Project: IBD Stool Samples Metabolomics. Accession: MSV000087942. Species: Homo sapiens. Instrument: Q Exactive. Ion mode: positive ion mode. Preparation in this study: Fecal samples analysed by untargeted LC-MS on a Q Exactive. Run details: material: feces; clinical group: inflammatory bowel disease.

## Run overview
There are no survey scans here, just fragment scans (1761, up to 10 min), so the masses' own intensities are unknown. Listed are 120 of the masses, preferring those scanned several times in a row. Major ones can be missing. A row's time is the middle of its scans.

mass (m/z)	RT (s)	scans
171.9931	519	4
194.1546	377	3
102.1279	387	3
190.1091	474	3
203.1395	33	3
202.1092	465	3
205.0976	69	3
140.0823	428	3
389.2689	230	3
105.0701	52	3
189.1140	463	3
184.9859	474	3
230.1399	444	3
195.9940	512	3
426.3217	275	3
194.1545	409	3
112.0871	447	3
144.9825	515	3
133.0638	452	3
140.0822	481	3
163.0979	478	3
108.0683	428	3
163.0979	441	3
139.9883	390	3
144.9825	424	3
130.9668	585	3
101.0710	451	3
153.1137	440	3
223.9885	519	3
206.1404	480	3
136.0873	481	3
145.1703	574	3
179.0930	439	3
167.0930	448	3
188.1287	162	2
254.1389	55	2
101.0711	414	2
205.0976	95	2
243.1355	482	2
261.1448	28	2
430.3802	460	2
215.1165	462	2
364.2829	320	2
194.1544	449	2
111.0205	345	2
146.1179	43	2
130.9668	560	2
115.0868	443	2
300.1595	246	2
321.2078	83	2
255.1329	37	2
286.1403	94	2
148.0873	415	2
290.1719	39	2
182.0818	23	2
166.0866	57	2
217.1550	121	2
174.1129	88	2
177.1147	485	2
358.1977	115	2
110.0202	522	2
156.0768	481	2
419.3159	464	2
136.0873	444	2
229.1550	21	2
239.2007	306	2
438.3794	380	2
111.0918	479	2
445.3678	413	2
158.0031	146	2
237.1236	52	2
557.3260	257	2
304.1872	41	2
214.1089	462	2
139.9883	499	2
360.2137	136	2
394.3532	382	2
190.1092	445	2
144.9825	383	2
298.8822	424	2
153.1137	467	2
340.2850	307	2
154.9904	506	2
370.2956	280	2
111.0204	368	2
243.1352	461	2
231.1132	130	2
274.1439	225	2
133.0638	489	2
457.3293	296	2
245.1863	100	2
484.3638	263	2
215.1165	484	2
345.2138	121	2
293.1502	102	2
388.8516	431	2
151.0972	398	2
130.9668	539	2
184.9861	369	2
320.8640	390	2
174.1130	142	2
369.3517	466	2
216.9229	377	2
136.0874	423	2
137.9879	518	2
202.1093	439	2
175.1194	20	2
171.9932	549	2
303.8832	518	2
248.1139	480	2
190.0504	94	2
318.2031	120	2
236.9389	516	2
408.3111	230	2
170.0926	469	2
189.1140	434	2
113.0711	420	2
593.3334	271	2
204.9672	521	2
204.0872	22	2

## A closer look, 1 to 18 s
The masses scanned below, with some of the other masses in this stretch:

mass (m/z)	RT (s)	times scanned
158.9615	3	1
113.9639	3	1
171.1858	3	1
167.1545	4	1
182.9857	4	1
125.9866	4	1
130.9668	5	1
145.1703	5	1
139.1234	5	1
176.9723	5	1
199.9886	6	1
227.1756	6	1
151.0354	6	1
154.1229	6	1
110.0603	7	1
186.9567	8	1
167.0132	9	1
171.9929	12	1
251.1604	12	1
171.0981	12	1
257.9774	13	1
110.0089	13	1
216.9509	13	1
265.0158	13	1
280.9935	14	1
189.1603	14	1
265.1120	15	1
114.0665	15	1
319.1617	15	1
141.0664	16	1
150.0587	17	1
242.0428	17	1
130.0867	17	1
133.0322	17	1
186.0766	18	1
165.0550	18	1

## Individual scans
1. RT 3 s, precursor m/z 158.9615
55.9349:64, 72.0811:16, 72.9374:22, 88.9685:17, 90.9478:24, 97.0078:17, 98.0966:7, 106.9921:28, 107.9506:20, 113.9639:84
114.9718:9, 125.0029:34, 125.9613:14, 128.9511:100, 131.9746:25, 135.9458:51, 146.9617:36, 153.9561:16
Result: Reads as salt cluster ion. (p = 0.80)

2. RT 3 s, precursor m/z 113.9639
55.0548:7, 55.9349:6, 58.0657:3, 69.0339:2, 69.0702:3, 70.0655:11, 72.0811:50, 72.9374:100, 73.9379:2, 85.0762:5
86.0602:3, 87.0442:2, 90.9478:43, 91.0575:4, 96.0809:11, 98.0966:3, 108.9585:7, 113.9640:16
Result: Reads as iron adduct ion (FeC2H4NO+). A better scan would help confirm this. (p = 0.95)

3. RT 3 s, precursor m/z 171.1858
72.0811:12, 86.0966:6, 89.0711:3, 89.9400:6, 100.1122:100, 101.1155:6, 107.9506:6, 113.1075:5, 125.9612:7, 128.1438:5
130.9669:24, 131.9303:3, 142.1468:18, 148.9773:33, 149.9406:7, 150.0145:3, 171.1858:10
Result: Likely formula C10H22N2 ([M+H]+, ion C10H23N2+). (p = 0.87).
Candidates for C10H22N2 [M+H]+, with the chance of each:
  N,N,N',N'-tetraethylethene-1,2-diamine, CCN(C=CN(CC)CC)CC: 0.17
  none of these: 0.83

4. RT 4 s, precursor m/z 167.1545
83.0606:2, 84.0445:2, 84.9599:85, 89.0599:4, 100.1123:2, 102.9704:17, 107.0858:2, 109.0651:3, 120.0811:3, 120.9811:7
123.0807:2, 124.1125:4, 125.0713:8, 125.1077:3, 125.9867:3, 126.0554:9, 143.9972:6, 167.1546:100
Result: Best ion formula, uncertain: C10H19N2+. This spectrum alone may not be enough to confirm it. Some main peaks are unassigned, so the spectrum may be mixed.

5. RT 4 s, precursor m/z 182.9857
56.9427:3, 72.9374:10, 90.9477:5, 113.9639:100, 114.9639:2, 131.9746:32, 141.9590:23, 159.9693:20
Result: Reads as inorganic or metal-containing ion. (p = 0.80)

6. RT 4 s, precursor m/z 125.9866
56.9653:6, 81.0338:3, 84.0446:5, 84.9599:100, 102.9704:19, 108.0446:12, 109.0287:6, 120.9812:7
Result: Reads as calcium adduct ion (CaC3H4NO2+). (p = 0.65)

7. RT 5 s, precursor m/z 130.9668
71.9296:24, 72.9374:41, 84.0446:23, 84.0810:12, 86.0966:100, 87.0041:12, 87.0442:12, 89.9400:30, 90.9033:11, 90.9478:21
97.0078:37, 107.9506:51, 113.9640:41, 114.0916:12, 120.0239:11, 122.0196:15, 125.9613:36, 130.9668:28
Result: Reads as iron adduct ion (FeC2H5NO2+). (p = 0.97)

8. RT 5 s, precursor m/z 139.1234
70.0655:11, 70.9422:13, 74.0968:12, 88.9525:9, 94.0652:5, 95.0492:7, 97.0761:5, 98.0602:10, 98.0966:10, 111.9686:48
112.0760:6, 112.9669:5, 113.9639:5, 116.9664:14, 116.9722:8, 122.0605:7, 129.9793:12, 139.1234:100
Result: Losses from the precursor: C2H7N to 94.0652. Best ion formula, uncertain: C8H15N2+. This spectrum alone may not be enough to confirm it.

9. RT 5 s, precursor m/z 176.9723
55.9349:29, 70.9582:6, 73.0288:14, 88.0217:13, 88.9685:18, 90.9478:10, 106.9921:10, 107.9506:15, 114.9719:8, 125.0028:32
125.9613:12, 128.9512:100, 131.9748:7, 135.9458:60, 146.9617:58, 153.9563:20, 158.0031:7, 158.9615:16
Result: Reads as inorganic or metal-containing ion. (p = 0.80)

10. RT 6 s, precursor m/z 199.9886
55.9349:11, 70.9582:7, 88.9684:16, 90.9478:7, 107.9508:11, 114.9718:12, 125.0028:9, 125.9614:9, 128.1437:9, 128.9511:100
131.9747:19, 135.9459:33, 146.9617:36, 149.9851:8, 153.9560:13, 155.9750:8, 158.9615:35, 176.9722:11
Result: Reads as inorganic or metal-containing ion. (p = 0.80)

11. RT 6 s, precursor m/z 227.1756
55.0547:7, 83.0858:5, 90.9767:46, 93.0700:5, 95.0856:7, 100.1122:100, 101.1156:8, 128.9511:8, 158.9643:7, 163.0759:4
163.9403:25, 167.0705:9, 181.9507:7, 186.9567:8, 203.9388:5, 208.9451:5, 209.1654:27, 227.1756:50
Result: Losses from the precursor: H2O to 209.1654. Assigned ions: 209.1654 C12H21N2O+, 100.1122 C6H14N+, 55.0547 C4H7+. Best ion formula, uncertain: C12H23N2O2+. (p = 0.81).
Candidates for C12H22N2O2 [M+H]+, with the chance of each:
  1,8-diazacyclotetradecane-2,7-dione, O=C1CCCCC(=O)NCCCCCCN1: 0.24
  none of these: 0.76

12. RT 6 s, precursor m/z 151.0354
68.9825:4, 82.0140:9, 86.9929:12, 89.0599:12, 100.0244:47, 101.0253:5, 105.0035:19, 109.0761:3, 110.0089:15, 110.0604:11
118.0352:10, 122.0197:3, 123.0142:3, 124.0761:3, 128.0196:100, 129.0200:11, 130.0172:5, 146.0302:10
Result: Reads as magnesium adduct ion (MgC5H7N2O2+). (p = 0.79)

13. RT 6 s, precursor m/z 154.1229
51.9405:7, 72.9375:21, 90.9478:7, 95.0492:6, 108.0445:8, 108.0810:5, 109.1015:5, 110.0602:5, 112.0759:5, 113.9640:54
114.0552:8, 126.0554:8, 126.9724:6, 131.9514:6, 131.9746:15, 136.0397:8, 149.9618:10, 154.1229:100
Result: Losses from the precursor: C3H9N to 95.0492. Best ion formula, uncertain: C9H16NO+. A better scan would help confirm this.

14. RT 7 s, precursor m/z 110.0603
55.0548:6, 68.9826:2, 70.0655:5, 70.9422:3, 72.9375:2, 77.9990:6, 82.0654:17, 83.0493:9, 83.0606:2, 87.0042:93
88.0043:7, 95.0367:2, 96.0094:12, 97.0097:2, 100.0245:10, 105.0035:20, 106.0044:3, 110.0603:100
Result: Losses from the precursor: CO to 82.0654. Best ion formula, uncertain: C6H8NO+. A better scan would help confirm this. Some main peaks are unassigned, so the spectrum may be mixed.

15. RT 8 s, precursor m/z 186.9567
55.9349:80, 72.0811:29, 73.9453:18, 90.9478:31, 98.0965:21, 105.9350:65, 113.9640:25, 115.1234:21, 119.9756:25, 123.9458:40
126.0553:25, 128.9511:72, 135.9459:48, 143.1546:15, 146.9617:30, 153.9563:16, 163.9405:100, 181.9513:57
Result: Reads as inorganic or metal-containing ion. (p = 0.80)

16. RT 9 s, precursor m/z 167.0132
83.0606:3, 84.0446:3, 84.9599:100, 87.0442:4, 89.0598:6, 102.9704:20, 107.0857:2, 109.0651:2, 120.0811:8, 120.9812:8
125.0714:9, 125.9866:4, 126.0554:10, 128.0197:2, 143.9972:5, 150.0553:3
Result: Reads as calcium adduct ion (CaC5H7N2O2+). (p = 0.65)

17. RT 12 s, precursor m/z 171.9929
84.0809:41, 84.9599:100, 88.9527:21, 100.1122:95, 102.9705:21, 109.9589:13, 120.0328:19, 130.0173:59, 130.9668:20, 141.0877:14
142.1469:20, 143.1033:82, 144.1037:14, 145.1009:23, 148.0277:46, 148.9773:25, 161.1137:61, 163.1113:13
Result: Reads as inorganic or metal-containing ion. A better scan would help confirm this. (p = 0.78)

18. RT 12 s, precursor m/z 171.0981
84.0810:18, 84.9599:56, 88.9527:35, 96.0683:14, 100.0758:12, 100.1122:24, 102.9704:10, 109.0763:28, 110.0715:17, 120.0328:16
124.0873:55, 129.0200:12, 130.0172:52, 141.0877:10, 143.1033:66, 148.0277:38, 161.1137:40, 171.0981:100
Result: Losses from the precursor: CO to 143.1033, CH2O to 141.0877. No confident formula. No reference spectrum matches.

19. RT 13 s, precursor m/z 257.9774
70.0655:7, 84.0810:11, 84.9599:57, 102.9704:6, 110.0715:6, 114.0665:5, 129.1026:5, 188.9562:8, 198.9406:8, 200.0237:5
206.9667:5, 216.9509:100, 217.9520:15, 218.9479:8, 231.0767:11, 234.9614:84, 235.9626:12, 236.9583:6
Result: Reads as inorganic or metal-containing ion. (p = 0.80)

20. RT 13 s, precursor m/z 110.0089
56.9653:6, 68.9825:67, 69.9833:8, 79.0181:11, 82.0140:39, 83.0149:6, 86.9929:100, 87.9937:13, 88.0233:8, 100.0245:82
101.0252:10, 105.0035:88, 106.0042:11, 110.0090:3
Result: Reads as magnesium adduct ion (MgC3H4NO2+). (p = 0.96)

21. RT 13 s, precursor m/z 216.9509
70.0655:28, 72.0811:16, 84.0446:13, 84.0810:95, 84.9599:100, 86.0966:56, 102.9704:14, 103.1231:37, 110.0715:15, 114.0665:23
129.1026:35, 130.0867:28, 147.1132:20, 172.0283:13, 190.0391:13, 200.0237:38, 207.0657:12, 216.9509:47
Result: No confident formula. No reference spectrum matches.

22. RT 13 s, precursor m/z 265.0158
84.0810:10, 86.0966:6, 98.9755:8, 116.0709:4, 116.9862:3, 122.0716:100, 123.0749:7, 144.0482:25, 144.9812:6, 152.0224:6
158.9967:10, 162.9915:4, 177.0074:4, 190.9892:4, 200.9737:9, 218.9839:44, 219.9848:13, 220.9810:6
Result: No confident formula. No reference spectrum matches.

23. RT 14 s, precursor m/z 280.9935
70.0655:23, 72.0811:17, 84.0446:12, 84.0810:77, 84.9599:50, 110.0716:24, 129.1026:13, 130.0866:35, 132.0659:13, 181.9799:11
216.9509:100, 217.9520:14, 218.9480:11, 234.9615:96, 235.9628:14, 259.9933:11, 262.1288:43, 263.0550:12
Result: Small ions: 72.0811 C4H10N+, 70.0655 C4H8N+. Commonly read as 70.0655 (proline immonium), though other structures fit. No confident formula. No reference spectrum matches.

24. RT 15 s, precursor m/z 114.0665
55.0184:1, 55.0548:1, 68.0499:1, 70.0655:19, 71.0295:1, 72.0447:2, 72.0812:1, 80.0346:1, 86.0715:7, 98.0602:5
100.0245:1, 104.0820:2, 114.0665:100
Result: Losses from the precursor: CO to 86.0715. Fragment formulas: 86.0715 C3H8N3+, 72.0447 C3H6NO+, 55.0184 C3H3O+. Ion formula C4H8N3O+; adduct and structure open.

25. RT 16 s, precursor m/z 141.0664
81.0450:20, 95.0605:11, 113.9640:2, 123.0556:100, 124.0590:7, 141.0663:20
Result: Losses from the precursor: H2O to 123.0556, CH2O2 to 95.0605, C2H4O2 to 81.0450. Assigned product ions: 123.0556 C6H7N2O+, 95.0605 C5H7N2+, 81.0450 C4H5N2+. Tentatively imidazole propionate, O=C(O)CCc1c[nH]cn1 (C6H8N2O2, [M+H]+). (p = 0.53). Likely class: Azoles.
Candidates for C6H8N2O2 [M+H]+, with the chance of each:
  imidazole propionate, O=C(O)CCc1c[nH]cn1: 0.53
  2-(1,2-dihydropyrazin-2-yl)acetic acid, O=C(O)CC1C=NC=CN1: 0.05
  none of these: 0.42

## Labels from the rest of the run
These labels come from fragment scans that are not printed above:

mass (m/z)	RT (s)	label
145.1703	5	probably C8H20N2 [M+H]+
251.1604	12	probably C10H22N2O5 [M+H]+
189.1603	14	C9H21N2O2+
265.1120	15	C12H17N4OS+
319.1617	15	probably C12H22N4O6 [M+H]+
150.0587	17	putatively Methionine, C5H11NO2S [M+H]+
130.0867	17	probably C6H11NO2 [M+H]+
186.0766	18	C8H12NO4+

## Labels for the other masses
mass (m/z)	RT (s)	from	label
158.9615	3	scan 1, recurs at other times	probably a salt cluster ion (perhaps background, or a peak's tail)
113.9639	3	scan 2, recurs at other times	probably an iron adduct ion (perhaps background, or a peak's tail)
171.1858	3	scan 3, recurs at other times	probably C10H22N2 [M+H]+ (perhaps background, or a peak's tail)
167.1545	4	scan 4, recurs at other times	tentatively C10H19N2+ (the spectrum may be mixed) (perhaps background, or a peak's tail)
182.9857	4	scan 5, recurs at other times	probably an inorganic or metal-containing ion (perhaps background, or a peak's tail)
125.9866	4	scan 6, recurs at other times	probably a calcium adduct ion (perhaps background, or a peak's tail)
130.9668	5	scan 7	probably an iron adduct ion
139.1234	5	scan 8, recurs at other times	tentatively C8H15N2+ (perhaps background, or a peak's tail)
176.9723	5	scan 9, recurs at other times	probably an inorganic or metal-containing ion (perhaps background, or a peak's tail)
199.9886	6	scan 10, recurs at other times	probably an inorganic or metal-containing ion (perhaps background, or a peak's tail)
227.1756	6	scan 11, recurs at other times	tentatively C12H23N2O2+ (perhaps background, or a peak's tail)
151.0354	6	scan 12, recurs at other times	probably a magnesium adduct ion (perhaps background, or a peak's tail)
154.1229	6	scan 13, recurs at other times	tentatively C9H16NO+ (perhaps background, or a peak's tail)
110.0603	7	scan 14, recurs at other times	tentatively C6H8NO+ (the spectrum may be mixed) (perhaps background, or a peak's tail)
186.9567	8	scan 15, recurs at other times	probably an inorganic or metal-containing ion (perhaps background, or a peak's tail)
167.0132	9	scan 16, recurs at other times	probably a calcium adduct ion (perhaps background, or a peak's tail)
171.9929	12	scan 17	probably an inorganic or metal-containing ion
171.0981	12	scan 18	unknown
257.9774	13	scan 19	probably an inorganic or metal-containing ion
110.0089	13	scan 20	probably a magnesium adduct ion
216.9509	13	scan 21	unknown
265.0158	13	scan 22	unknown
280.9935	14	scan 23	unknown
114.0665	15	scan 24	probably C4H8N3O+
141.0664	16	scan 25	tentatively imidazole propionate, C6H8N2O2 [M+H]+
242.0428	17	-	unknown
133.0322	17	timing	probably [M+H-NH3]+ of the molecule that gives 150.0587 (putatively Methionine)
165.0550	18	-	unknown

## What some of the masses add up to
- At 17 s, 2 masses probably come from one molecule, putatively Methionine (C5H11NO2S): 150.0587 [M+H]+ and 133.0322 [M+H-NH3]+.